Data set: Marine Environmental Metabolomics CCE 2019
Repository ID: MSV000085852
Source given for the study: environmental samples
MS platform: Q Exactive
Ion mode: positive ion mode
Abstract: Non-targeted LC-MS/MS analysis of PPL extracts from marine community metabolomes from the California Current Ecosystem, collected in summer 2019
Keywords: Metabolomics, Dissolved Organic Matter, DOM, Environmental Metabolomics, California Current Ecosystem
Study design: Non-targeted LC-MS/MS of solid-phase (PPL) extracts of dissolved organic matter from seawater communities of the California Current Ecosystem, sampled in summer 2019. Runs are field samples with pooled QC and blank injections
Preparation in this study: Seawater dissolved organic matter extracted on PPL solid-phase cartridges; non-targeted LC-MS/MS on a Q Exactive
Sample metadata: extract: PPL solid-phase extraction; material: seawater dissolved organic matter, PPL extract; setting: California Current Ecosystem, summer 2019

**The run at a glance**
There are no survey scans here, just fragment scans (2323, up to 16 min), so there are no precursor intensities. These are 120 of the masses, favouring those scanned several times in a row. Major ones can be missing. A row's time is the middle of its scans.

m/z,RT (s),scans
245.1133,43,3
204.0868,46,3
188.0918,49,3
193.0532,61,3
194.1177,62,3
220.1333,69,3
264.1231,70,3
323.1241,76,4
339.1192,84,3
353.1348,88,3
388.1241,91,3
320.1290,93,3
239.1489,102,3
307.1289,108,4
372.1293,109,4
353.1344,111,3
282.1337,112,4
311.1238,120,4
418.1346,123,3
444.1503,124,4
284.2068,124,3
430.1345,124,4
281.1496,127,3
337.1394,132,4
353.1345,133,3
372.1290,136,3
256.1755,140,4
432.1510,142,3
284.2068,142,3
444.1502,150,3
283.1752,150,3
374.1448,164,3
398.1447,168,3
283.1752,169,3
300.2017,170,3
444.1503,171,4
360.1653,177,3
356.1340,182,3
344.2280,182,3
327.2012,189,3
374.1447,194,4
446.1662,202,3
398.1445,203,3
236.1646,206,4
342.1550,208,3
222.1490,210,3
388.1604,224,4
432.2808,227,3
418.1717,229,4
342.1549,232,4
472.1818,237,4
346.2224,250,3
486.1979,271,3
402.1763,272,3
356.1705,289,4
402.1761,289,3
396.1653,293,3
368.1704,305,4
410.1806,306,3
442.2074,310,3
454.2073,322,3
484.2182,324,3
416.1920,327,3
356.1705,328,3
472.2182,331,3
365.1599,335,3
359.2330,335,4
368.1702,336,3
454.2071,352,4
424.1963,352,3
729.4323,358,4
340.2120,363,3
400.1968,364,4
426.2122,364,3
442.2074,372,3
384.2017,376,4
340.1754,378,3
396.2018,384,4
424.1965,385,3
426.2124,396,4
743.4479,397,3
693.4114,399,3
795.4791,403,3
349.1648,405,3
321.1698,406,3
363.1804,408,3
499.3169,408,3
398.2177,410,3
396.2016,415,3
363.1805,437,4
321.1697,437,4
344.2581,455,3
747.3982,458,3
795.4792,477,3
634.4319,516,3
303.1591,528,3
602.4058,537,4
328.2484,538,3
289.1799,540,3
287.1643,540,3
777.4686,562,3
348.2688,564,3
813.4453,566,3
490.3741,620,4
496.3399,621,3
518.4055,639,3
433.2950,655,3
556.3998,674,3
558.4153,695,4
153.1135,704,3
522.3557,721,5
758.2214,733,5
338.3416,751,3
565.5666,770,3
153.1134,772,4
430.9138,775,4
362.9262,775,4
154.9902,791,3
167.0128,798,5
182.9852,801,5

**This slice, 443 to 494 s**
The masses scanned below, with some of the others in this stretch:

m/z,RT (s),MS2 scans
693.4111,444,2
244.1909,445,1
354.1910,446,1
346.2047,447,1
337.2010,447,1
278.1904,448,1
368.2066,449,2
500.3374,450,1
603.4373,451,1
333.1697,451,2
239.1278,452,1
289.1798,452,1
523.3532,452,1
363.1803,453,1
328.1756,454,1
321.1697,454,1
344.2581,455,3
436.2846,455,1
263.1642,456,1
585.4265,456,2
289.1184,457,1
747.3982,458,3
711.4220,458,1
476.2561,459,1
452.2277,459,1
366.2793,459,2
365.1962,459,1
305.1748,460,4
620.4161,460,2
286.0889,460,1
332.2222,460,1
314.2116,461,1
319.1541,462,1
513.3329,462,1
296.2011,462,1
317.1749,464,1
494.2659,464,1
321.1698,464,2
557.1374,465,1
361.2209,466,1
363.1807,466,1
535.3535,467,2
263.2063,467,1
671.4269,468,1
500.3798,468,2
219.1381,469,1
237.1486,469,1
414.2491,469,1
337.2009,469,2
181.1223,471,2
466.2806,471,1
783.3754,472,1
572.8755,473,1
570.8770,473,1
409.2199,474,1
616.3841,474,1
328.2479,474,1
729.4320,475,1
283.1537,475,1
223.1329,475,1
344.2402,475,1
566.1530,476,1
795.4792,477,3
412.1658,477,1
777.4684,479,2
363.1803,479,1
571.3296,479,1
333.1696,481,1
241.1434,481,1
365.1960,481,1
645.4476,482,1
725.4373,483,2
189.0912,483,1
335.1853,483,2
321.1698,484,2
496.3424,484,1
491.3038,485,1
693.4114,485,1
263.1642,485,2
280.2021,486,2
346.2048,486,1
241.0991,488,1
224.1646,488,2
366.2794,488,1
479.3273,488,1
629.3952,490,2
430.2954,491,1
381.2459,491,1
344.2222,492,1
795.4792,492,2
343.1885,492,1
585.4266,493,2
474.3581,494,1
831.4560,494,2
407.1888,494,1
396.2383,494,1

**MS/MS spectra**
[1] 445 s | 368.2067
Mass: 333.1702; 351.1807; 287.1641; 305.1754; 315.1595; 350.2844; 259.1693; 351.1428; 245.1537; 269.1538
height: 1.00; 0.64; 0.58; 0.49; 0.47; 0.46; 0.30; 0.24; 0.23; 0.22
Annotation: C19H30NO6+; most likely C19H26O6 as [M+NH4]+. No structure assigned.
Fragment ions: m/z 351.1807 C19H27O6+ (loss of NH3) | m/z 333.1702 C19H25O5+ (loss of H2O + NH3) | m/z 315.1595 C19H23O4+ (loss of 2 H2O + NH3) | m/z 305.1754 C18H25O4+ (loss of CH5NO2) | m/z 287.1641 C18H23O3+ | m/z 269.1538 C18H21O2+ | m/z 259.1693 C17H23O2+ | m/z 245.1537 C16H21O2+

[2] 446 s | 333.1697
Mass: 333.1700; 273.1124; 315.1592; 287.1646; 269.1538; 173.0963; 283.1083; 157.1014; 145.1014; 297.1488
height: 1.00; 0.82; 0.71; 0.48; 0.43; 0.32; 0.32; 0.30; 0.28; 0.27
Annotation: Appears at about the same time as scan 1, and the two masses fit one molecule, C19H26O6, as [M+NH4]+ there and [M+H-H2O]+ here. So this ion is probably C19H25O5+.
Fragment ions: m/z 333.1700 precursor | m/z 315.1592 C19H23O4+ (loss of H2O) | m/z 297.1488 C19H21O3+ (loss of 2 H2O) | m/z 287.1646 C18H23O3+ (loss of CH2O2) | m/z 273.1124 C16H17O4+ (loss of C3H8O) | m/z 269.1538 C18H21O2+ (loss of CH2O2 + H2O) | m/z 173.0963 C12H13O+ | m/z 157.1014 C12H13+

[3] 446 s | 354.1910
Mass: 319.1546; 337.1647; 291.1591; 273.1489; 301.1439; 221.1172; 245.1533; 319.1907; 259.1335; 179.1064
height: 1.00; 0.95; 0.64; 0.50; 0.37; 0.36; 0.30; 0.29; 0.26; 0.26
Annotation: The ion is C18H28NO6+.
Fragment ions: m/z 337.1647 C18H25O6+ (loss of NH3) | m/z 319.1546 C18H23O5+ (loss of H2O + NH3) | m/z 301.1439 C18H21O4+ (loss of 2 H2O + NH3) | m/z 291.1591 C17H23O4+ (loss of CH5NO2) | m/z 273.1489 C17H21O3+ | m/z 259.1335 C16H19O3+ | m/z 245.1533 C16H21O2+ | m/z 221.1172 C13H17O3+ | m/z 179.1064 C11H15O2+

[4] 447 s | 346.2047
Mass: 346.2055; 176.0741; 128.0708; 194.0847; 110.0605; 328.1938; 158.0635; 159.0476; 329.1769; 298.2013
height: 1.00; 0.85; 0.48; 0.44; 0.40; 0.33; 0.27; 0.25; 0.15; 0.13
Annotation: Best ion formula, uncertain: C17H32NO4S+.
Fragment ions: m/z 346.2055 precursor | m/z 298.2013 C16H28NO4+ (loss of CH4S) | m/z 194.0847 C7H16NO3S+ | m/z 176.0741 C7H14NO2S+ | m/z 159.0476 C7H11O2S+ | m/z 158.0635 C7H12NOS+ | m/z 128.0708 C6H10NO2+ | m/z 110.0605 C6H8NO+

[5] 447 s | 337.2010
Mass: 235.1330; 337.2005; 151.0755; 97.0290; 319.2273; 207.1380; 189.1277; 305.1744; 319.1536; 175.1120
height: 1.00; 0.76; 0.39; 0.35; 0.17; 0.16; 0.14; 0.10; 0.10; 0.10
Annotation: The ion is C19H29O5+.
Fragment ions: m/z 337.2005 precursor | m/z 235.1330 C14H19O3+ | m/z 207.1380 C13H19O2+ | m/z 189.1277 C13H17O+ | m/z 175.1120 C12H15O+ | m/z 151.0755 C9H11O2+ | m/z 97.0290 C5H5O2+

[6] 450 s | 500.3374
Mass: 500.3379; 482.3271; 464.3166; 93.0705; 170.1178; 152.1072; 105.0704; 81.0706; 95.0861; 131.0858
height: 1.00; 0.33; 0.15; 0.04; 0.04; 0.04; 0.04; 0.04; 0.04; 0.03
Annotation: The ion is C30H46NO5+.
Fragment ions: m/z 500.3379 precursor | m/z 482.3271 C30H44NO4+ (loss of H2O) | m/z 464.3166 C30H42NO3+ (loss of 2 H2O) | m/z 170.1178 C9H16NO2+ | m/z 152.1072 C9H14NO+ | m/z 131.0858 C10H11+ | m/z 105.0704 C8H9+ | m/z 95.0861 C7H11+ | m/z 93.0705 C7H9+ | m/z 81.0706 C6H9+

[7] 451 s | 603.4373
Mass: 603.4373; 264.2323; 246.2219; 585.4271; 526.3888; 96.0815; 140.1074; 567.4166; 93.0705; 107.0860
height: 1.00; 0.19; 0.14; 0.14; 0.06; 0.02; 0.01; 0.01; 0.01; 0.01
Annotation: The ion is C35H59N2O6+.
Fragment ions: m/z 603.4373 precursor | m/z 585.4271 C35H57N2O5+ (loss of H2O) | m/z 567.4166 C35H55N2O4+ (loss of 2 H2O) | m/z 526.3888 C33H52NO4+ (loss of C2H7NO2) | m/z 264.2323 C17H30NO+ | m/z 246.2219 C17H28N+ | m/z 140.1074 C8H14NO+ | m/z 107.0860 C8H11+ | m/z 96.0815 C6H10N+ | m/z 93.0705 C7H9+

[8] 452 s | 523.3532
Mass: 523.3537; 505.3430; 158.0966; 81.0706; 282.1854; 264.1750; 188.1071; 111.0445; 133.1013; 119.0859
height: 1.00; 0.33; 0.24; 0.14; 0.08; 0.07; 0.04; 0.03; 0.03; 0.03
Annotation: The ion is C32H47N2O4+.
Fragment ions: m/z 523.3537 precursor | m/z 505.3430 C32H45N2O3+ (loss of H2O) | m/z 282.1854 C19H24NO+ | m/z 264.1750 C19H22N+ | m/z 188.1071 C12H14NO+ | m/z 158.0966 C11H12N+ | m/z 119.0859 C9H11+ | m/z 111.0445 C6H7O2+ | m/z 81.0706 C6H9+

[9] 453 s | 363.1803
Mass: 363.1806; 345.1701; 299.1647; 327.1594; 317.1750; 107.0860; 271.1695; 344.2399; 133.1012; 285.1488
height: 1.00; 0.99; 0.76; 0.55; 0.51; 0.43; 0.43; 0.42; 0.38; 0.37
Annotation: The ion is C20H27O6+.
Fragment ions: m/z 363.1806 precursor | m/z 345.1701 C20H25O5+ (loss of H2O) | m/z 327.1594 C20H23O4+ (loss of 2 H2O) | m/z 317.1750 C19H25O4+ (loss of CH2O2) | m/z 299.1647 C19H23O3+ (loss of CH2O2 + H2O) | m/z 285.1488 C18H21O3+ (loss of C2H6O3) | m/z 271.1695 C18H23O2+ (loss of C2H4O4) | m/z 107.0860 C8H11+

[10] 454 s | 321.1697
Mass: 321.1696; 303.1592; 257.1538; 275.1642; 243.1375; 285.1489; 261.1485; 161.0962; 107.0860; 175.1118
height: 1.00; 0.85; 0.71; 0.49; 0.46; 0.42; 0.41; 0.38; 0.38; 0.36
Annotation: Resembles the [M+H-H2O]+ spectrum of artemisinin (CC1CCC2C(C)C(=O)OC3OC4(C)CCC1C32OO4, m/z 265.1434); the precursor differs by +C3H4O. Ion formula C18H25O5+. The link is tentative.
Fragment ions: m/z 321.1696 precursor | m/z 303.1592 C18H23O4+ (loss of H2O) | m/z 285.1489 C18H21O3+ (loss of 2 H2O) | m/z 275.1642 C17H23O3+ (loss of CH2O2) | m/z 261.1485 C16H21O3+ (loss of C2H4O2) | m/z 257.1538 C17H21O2+ (loss of CH2O2 + H2O) | m/z 175.1118 C12H15O+ | m/z 161.0962 C11H13O+ | m/z 107.0860 C8H11+

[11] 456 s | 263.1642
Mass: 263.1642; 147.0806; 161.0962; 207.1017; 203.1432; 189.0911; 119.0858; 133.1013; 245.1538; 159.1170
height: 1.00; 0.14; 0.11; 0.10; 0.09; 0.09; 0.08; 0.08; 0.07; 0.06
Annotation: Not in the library, but it fragments like Terrecyclic Acid (C=C1C(=O)CC2C3CCC(C(=O)O)C12CC3(C)C) offset by +14.0157 = +CH2. So [M+H]+ of C16H22O3. The formula is firmer than the structure.
Fragment ions: m/z 263.1642 precursor | m/z 245.1538 C16H21O2+ (loss of H2O) | m/z 207.1017 C12H15O3+ (loss of C4H8) | m/z 203.1432 C14H19O+ (loss of C2H4O2) | m/z 189.0911 C12H13O2+ (loss of C4H10O) | m/z 161.0962 C11H13O+ | m/z 159.1170 C12H15+ | m/z 147.0806 C10H11O+ | m/z 119.0858 C9H11+

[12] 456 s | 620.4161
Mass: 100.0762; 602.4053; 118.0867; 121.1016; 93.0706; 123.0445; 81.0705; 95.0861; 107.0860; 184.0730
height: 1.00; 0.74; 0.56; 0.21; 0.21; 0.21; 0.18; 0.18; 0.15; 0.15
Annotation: The ion is C35H58NO8+.
Fragment ions: m/z 602.4053 C35H56NO7+ (loss of H2O) | m/z 123.0445 C7H7O2+ | m/z 121.1016 C9H13+ | m/z 118.0867 C5H12NO2+ | m/z 107.0860 C8H11+ | m/z 100.0762 C5H10NO+ | m/z 95.0861 C7H11+ | m/z 93.0706 C7H9+ | m/z 81.0705 C6H9+

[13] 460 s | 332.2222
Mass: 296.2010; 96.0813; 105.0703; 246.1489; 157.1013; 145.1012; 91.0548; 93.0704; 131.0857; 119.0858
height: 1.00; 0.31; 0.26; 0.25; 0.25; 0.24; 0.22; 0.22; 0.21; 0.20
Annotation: The ion is C20H30NO3+.
Fragment ions: m/z 296.2010 C20H26NO+ (loss of 2 H2O) | m/z 246.1489 C15H20NO2+ (loss of C5H10O) | m/z 157.1013 C12H13+ | m/z 131.0857 C10H11+ | m/z 119.0858 C9H11+ | m/z 105.0703 C8H9+ | m/z 96.0813 C6H10N+ | m/z 93.0704 C7H9+ | m/z 91.0548 C7H7+

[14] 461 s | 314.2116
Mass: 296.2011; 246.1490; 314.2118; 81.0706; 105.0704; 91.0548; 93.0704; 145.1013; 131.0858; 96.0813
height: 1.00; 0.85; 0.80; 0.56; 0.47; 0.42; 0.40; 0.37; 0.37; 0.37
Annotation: The ion is C20H28NO2+.
Fragment ions: m/z 314.2118 precursor | m/z 296.2011 C20H26NO+ (loss of H2O) | m/z 246.1490 C15H20NO2+ (loss of C5H8) | m/z 131.0858 C10H11+ | m/z 105.0704 C8H9+ | m/z 96.0813 C6H10N+ | m/z 93.0704 C7H9+ | m/z 91.0548 C7H7+ | m/z 81.0706 C6H9+

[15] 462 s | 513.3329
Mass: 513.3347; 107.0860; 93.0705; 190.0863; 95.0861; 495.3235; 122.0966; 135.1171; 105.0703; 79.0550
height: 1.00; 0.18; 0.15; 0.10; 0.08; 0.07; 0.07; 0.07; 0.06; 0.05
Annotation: Best ion formula, uncertain: C30H45N2O5+.
Fragment ions: m/z 513.3347 precursor | m/z 495.3235 C30H43N2O4+ (loss of H2O) | m/z 190.0863 C11H12NO2+ | m/z 135.1171 C10H15+ | m/z 122.0966 C8H12N+ | m/z 107.0860 C8H11+ | m/z 105.0703 C8H9+ | m/z 95.0861 C7H11+ | m/z 93.0705 C7H9+ | m/z 79.0550 C6H7+

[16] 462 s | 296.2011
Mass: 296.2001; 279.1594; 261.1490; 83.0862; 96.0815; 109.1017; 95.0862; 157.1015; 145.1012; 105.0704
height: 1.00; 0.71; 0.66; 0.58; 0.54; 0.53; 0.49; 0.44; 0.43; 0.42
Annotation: The ion is C20H26NO+. Another ion of the same compound would help confirm this.
Fragment ions: m/z 296.2001 precursor | m/z 157.1015 C12H13+ | m/z 109.1017 C8H13+ | m/z 105.0704 C8H9+ | m/z 96.0815 C6H10N+ | m/z 95.0862 C7H11+ | m/z 83.0862 C6H11+

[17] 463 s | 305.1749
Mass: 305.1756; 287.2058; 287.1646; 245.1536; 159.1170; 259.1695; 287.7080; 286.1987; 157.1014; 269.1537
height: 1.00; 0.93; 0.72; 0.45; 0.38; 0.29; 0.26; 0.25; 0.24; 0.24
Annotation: The ion is C18H25O4+.
Fragment ions: m/z 305.1756 precursor | m/z 287.1646 C18H23O3+ (loss of H2O) | m/z 269.1537 C18H21O2+ (loss of 2 H2O) | m/z 259.1695 C17H23O2+ (loss of CH2O2) | m/z 245.1536 C16H21O2+ (loss of C2H4O2) | m/z 159.1170 C12H15+ | m/z 157.1014 C12H13+

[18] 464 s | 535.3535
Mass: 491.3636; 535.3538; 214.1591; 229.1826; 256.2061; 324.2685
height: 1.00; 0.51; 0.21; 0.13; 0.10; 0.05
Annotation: Best ion formula, uncertain: C33H47N2O4+.
Fragment ions: m/z 535.3538 precursor | m/z 491.3636 C32H47N2O2+ (loss of CO2) | m/z 324.2685 C23H34N+ | m/z 256.2061 C18H26N+ | m/z 229.1826 C16H23N+• | m/z 214.1591 C15H20N+

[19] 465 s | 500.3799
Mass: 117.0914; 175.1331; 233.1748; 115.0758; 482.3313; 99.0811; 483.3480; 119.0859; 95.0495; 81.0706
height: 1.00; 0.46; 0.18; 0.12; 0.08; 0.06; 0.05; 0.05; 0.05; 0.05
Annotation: Likely PPG (8), CC(O)COC(C)COC(C)COC(C)COC(C)COC(C)COC(C)COC(C)CO (C24H50O9, [M+NH4]+).
Fragment ions: m/z 233.1748 C12H25O4+ | m/z 175.1331 C9H19O3+ | m/z 119.0859 C9H11+ | m/z 117.0914 C6H13O2+ | m/z 115.0758 C6H11O2+ | m/z 99.0811 C6H11O+ | m/z 95.0495 C6H7O+ | m/z 81.0706 C6H9+
Candidates for C24H50O9 [M+NH4]+, with the chance of each: PPG (8), CC(O)COC(C)COC(C)COC(C)COC(C)COC(C)COC(C)COC(C)CO 73% | OCCCOCCCOCCCOCCCOCCCOCCCOCCCOCCCO 5% | CC(O)COC(C)COC(C)COC(C)COCC(C)OCC(C)OCC(C)OCC(C)O 4% | other 18%

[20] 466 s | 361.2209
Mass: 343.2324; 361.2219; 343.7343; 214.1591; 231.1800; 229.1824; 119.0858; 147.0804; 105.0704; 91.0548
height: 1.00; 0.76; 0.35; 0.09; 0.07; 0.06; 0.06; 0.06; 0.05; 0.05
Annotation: Low-mass fragments fit 147.0804 C10H11O+, 119.0858 C9H11+, 105.0704 C8H9+, 91.0548 C7H7+.

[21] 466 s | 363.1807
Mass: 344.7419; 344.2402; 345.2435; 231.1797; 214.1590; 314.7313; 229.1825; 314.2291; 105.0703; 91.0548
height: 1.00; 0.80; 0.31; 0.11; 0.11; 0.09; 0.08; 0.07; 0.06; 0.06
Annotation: C20H27O6+; most likely C20H26O6 as [M+H]+. No structure assigned. Some main peaks are unassigned, so the spectrum may be mixed.

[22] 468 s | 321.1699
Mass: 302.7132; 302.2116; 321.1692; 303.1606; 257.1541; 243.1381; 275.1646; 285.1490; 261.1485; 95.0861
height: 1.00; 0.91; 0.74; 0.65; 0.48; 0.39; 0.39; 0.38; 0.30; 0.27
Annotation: C18H25O5+; most likely C18H24O5 as [M+H]+. No structure assigned.
Fragment ions: m/z 321.1692 precursor | m/z 303.1606 C18H23O4+ (loss of H2O) | m/z 285.1490 C18H21O3+ (loss of 2 H2O) | m/z 275.1646 C17H23O3+ (loss of CH2O2) | m/z 261.1485 C16H21O3+ (loss of C2H4O2) | m/z 257.1541 C17H21O2+ (loss of CH2O2 + H2O) | m/z 243.1381 C16H19O2+ (loss of C2H6O3) | m/z 95.0861 C7H11+

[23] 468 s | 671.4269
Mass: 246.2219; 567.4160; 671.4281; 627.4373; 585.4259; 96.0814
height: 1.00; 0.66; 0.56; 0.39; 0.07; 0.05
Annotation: Neutral losses: CO2 to 627.4373. Ranked ion formulas (unconfirmed): C38H59N2O8+ 0.66. If right, neutral C38H58N2O8, [M+H]+. Under C38H59N2O8+: fragments: 627.4373 C37H59N2O6+, 567.4160 C35H55N2O4+, 246.2219 C17H28N+, 96.0814 C6H10N+.

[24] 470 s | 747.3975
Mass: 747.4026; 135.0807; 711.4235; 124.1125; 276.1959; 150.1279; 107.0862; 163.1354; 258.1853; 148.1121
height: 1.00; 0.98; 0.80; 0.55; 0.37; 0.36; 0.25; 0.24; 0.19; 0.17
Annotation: Neutral losses: HCl to 711.4235. Low-mass fragments fit 150.1279 C10H16N+, 148.1121 C10H14N+, 135.0807 C9H11O+, 124.1125 C8H14N+, 107.0862 C8H11+.

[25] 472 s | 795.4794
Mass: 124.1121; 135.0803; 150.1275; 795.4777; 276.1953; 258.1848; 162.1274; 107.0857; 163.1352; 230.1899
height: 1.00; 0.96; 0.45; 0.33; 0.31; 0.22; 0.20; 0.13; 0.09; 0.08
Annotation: Low-mass fragments fit 124.1121 C8H14N+, 107.0857 C8H11+.

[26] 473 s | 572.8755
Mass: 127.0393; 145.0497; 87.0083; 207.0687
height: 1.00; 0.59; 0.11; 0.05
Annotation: Low-mass fragments fit 145.0497 C6H9O4+, 127.0393 C6H7O3+, 87.0083 C3H3O3+.

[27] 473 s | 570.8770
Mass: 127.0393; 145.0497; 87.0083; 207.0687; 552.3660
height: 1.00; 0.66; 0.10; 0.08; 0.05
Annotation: Low-mass fragments fit 145.0497 C6H9O4+, 127.0393 C6H7O3+, 87.0083 C3H3O3+.

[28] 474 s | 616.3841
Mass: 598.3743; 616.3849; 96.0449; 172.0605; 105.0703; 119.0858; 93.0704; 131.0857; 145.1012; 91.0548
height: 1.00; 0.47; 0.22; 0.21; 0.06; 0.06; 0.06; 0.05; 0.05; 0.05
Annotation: The ion is C35H54NO8+.
Fragment ions: m/z 616.3849 precursor | m/z 598.3743 C35H52NO7+ (loss of H2O) | m/z 172.0605 C7H10NO4+ | m/z 131.0857 C10H11+ | m/z 119.0858 C9H11+ | m/z 105.0703 C8H9+ | m/z 96.0449 C5H6NO+ | m/z 93.0704 C7H9+ | m/z 91.0548 C7H7+

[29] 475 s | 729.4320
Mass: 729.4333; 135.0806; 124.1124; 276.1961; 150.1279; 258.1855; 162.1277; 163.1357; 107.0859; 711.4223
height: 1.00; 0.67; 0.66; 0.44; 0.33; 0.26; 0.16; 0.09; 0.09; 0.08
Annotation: Best ion formula, uncertain: C40H61N2O10+.
Fragment ions: m/z 729.4333 precursor | m/z 711.4223 C40H59N2O9+ (loss of H2O) | m/z 276.1961 C17H26NO2+ | m/z 258.1855 C17H24NO+ | m/z 163.1357 C11H17N+• | m/z 162.1277 C11H16N+ | m/z 150.1279 C10H16N+ | m/z 135.0806 C9H11O+ | m/z 124.1124 C8H14N+ | m/z 107.0859 C8H11+

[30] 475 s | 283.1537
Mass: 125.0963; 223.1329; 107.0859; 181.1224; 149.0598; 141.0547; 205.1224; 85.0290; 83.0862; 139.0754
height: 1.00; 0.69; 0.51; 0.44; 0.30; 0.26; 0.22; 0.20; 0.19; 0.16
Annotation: C15H23O5+; most likely C15H22O5 as [M+H]+. No structure assigned.
Fragment ions: m/z 223.1329 C13H19O3+ (loss of C2H4O2) | m/z 205.1224 C13H17O2+ (loss of C2H6O3) | m/z 181.1224 C11H17O2+ | m/z 149.0598 C9H9O2+ | m/z 141.0547 C7H9O3+ | m/z 139.0754 C8H11O2+ | m/z 125.0963 C8H13O+ | m/z 107.0859 C8H11+ | m/z 85.0290 C4H5O2+ | m/z 83.0862 C6H11+

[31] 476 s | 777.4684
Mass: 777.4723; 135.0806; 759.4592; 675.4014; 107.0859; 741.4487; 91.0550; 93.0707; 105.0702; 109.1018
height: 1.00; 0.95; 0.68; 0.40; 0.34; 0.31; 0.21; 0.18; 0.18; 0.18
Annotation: Neutral losses: H2O to 759.4592, 2 H2O to 741.4487. Low-mass fragments fit 135.0806 C9H11O+, 109.1018 C8H13+, 107.0859 C8H11+, 105.0702 C8H9+, 91.0550 C7H7+. Commonly read as 91.0550 (benzyl or tropylium), though other structures fit.

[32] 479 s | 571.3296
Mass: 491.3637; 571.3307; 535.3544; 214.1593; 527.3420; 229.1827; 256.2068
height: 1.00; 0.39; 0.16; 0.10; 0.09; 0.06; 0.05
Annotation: Neutral losses: HCl to 535.3544, HPO3 to 491.3637.

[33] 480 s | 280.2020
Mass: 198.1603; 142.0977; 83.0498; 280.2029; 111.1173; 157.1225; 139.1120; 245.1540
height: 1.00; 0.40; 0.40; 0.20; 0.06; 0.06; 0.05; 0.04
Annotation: C15H26N3O2+; most likely C15H25N3O2 as [M+H]+. No structure assigned.
Fragment ions: m/z 280.2029 precursor | m/z 198.1603 C10H20N3O+ (loss of C5H6O) | m/z 157.1225 C9H17O2+ | m/z 142.0977 C6H12N3O+ | m/z 139.1120 C9H15O+ | m/z 111.1173 C8H15+ | m/z 83.0498 C5H7O+

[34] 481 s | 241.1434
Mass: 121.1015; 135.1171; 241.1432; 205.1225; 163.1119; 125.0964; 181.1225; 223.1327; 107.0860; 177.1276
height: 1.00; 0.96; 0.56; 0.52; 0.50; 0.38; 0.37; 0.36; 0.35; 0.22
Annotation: Level 3: related to the [M+H]+ ion of 12-hydroxyjasmonic acid, O=C(O)CC1CCC(=O)C1CC=CCCO, with +CH2 (+14.0157 Da). That gives C13H20O4 ([M+H]+). The link is tentative.
Fragment ions: m/z 241.1432 precursor | m/z 223.1327 C13H19O3+ (loss of H2O) | m/z 205.1225 C13H17O2+ (loss of 2 H2O) | m/z 181.1225 C11H17O2+ (loss of C2H4O2) | m/z 177.1276 C12H17O+ (loss of CH2O2 + H2O) | m/z 163.1119 C11H15O+ (loss of C2H6O3) | m/z 135.1171 C10H15+ | m/z 121.1015 C9H13+ | m/z 107.0860 C8H11+

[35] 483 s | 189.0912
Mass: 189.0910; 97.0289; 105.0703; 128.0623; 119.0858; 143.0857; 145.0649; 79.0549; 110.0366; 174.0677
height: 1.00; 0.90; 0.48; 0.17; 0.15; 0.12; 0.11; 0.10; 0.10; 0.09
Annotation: The ion is C12H13O2+.
Fragment ions: m/z 189.0910 precursor | m/z 174.0677 C11H10O2+• | m/z 145.0649 C10H9O+ (loss of C2H4O) | m/z 143.0857 C11H11+ (loss of CH2O2) | m/z 128.0623 C10H8+• | m/z 119.0858 C9H11+ (loss of C3H2O2) | m/z 110.0366 C6H6O2+• | m/z 105.0703 C8H9+ (loss of C4H4O2) | m/z 97.0289 C5H5O2+ (loss of C7H8) | m/z 79.0549 C6H7+

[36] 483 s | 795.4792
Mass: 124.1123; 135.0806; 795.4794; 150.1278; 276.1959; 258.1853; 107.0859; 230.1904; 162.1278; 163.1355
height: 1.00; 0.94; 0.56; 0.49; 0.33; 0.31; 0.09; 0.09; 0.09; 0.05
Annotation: Low-mass fragments fit 162.1278 C11H16N+, 150.1278 C10H16N+, 135.0806 C9H11O+, 124.1123 C8H14N+, 107.0859 C8H11+.

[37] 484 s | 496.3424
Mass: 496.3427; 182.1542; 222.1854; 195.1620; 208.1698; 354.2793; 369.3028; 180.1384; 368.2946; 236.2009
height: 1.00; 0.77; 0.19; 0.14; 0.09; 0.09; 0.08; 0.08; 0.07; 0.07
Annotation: The ion is C31H46NO4+.
Fragment ions: m/z 496.3427 precursor | m/z 369.3028 C25H39NO+• | m/z 368.2946 C25H38NO+ | m/z 354.2793 C24H36NO+ | m/z 236.2009 C15H26NO+ | m/z 222.1854 C14H24NO+ | m/z 208.1698 C13H22NO+ | m/z 182.1542 C11H20NO+ | m/z 180.1384 C11H18NO+

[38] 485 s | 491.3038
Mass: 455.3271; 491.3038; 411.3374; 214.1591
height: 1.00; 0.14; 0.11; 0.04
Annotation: Neutral losses: HCl to 455.3271, HPO3 to 411.3374.

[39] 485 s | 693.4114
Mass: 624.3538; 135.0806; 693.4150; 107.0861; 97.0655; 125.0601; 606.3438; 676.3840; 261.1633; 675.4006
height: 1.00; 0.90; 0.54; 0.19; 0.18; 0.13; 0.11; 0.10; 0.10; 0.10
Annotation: Ranked ion formulas (unconfirmed): C40H57N2O8+ 0.67; C32H61N4O10S+ 0.32. If right, neutral C40H56N2O8, [M+H]+. Under C40H57N2O8+: assigned ions: 676.3840 C40H54NO8+, 675.4006 C40H55N2O7+, 624.3538 C36H50NO8+, 606.3438 C36H48NO7+, 135.0806 C9H11O+, 125.0601 C7H9O2+, 107.0861 C8H11+, 97.0655 C6H9O+.

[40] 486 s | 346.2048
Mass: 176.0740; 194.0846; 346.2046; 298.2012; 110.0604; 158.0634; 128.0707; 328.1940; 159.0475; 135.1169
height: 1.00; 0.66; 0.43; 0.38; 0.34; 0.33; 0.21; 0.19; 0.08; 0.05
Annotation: Best ion formula, uncertain: C17H32NO4S+.
Fragment ions: m/z 346.2046 precursor | m/z 328.1940 C17H30NO3S+ (loss of H2O) | m/z 298.2012 C16H28NO4+ (loss of CH4S) | m/z 194.0846 C7H16NO3S+ | m/z 176.0740 C7H14NO2S+ | m/z 159.0475 C7H11O2S+ | m/z 158.0634 C7H12NOS+ | m/z 135.1169 C10H15+ | m/z 128.0707 C6H10NO2+ | m/z 110.0604 C6H8NO+

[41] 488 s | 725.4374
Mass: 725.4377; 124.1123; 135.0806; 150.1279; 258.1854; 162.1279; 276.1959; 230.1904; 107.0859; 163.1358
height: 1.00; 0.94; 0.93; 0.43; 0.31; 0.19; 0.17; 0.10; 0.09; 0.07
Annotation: Ranked ion formulas (unconfirmed): C41H61N2O9+ 0.55. If right, neutral C41H60N2O9, [M+H]+. Under C41H61N2O9+: peaks explained: 276.1959 C17H26NO2+, 258.1854 C17H24NO+, 230.1904 C16H24N+, 162.1279 C11H16N+, 150.1279 C10H16N+, 135.0806 C9H11O+, 124.1123 C8H14N+, 107.0859 C8H11+.

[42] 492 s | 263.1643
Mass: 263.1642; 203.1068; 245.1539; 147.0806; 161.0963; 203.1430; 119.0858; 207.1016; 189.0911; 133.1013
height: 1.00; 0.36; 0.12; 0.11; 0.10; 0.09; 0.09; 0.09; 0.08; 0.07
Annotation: The ion is C16H23O3+.
Fragment ions: m/z 263.1642 precursor | m/z 245.1539 C16H21O2+ (loss of H2O) | m/z 207.1016 C12H15O3+ (loss of C4H8) | m/z 203.1430 C14H19O+ (loss of C2H4O2) | m/z 203.1068 C13H15O2+ (loss of C3H8O) | m/z 189.0911 C12H13O2+ (loss of C4H10O) | m/z 161.0963 C11H13O+ | m/z 147.0806 C10H11O+ | m/z 119.0858 C9H11+

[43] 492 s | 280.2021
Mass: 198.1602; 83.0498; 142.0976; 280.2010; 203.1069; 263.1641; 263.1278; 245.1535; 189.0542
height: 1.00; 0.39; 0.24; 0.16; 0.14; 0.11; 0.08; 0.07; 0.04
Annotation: C15H26N3O2+; most likely C15H25N3O2 as [M+H]+. No structure assigned.
Fragment ions: m/z 280.2010 precursor | m/z 198.1602 C10H20N3O+ (loss of C5H6O) | m/z 142.0976 C6H12N3O+ | m/z 83.0498 C5H7O+

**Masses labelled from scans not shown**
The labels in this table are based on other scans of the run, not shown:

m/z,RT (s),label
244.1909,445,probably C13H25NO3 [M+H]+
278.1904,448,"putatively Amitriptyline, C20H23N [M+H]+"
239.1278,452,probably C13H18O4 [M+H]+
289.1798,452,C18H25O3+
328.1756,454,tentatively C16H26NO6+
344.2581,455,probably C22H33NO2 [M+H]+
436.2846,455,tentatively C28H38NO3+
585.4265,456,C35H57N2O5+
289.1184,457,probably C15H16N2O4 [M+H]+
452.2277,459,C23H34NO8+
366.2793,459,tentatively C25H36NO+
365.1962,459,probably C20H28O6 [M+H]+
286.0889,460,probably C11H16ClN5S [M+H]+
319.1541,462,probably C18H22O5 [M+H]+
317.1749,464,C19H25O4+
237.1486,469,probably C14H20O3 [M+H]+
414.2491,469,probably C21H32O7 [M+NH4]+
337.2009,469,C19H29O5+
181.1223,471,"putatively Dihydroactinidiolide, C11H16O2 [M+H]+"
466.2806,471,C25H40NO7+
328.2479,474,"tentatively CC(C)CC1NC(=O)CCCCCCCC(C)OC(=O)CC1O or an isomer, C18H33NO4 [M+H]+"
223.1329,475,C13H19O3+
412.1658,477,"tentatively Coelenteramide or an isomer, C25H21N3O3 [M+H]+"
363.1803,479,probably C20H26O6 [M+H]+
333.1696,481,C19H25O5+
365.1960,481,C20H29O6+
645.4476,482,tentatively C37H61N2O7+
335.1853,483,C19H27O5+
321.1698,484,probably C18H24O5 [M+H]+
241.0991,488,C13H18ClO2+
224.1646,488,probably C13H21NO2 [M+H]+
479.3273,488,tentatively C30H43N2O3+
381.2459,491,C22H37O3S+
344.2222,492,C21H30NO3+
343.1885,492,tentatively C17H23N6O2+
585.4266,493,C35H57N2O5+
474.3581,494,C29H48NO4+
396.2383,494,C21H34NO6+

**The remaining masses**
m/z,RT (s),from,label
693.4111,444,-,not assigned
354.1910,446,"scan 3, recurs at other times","C18H28NO6+ (perhaps background, or a peak's tail)"
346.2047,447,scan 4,tentatively C17H32NO4S+
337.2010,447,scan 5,C19H29O5+
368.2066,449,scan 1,probably C19H26O6 [M+NH4]+
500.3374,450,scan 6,C30H46NO5+
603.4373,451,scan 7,C35H59N2O6+
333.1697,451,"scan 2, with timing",probably [M+H-H2O]+ of the molecule that gives 368.2066 (C19H26O6)
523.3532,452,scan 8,C32H47N2O4+
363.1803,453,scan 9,C20H27O6+
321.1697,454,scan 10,C18H25O5+
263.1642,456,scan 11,probably C16H22O3 [M+H]+
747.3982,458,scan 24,not assigned
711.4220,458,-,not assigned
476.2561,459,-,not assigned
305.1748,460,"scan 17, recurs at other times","C18H25O4+ (perhaps background, or a peak's tail)"
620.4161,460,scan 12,C35H58NO8+
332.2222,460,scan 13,C20H30NO3+
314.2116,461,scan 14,C20H28NO2+
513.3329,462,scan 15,tentatively C30H45N2O5+
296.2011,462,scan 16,probably C20H26NO+
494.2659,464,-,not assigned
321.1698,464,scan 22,probably C18H24O5 [M+H]+
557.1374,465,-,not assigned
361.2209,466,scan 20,not assigned
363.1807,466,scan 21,probably C20H26O6 [M+H]+ (the spectrum may be mixed)
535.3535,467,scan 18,tentatively C33H47N2O4+
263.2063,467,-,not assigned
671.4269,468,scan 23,not assigned
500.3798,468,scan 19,"likely PPG (8), C24H50O9 [M+NH4]+, usually a lab contaminant"
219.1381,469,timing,probably [M+H-H2O]+ of the molecule that gives 237.1486 (C14H20O3)
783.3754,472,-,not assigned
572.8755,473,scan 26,not assigned
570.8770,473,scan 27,not assigned
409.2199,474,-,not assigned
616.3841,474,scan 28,C35H54NO8+
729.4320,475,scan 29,tentatively C40H61N2O10+
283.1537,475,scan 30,probably C15H22O5 [M+H]+
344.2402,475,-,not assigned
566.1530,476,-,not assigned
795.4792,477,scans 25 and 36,not assigned
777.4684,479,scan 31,not assigned
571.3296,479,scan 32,not assigned
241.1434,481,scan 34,probably C13H20O4 [M+H]+
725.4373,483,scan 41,not assigned
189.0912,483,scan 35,C12H13O2+
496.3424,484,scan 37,C31H46NO4+
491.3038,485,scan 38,not assigned
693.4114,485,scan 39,not assigned
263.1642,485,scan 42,C16H23O3+
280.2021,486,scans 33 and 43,probably C15H25N3O2 [M+H]+
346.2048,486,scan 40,tentatively C17H32NO4S+
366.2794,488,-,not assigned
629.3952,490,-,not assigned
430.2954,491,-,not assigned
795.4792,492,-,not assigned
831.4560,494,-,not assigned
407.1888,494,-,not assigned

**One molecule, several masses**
- At 449 s, 2 masses probably come from one molecule, C19H26O6: 368.2066 [M+NH4]+ and 333.1697 [M+H-H2O]+.
- At 469 s, 2 masses probably come from one molecule, C14H20O3: 237.1486 [M+H]+ and 219.1381 [M+H-H2O]+.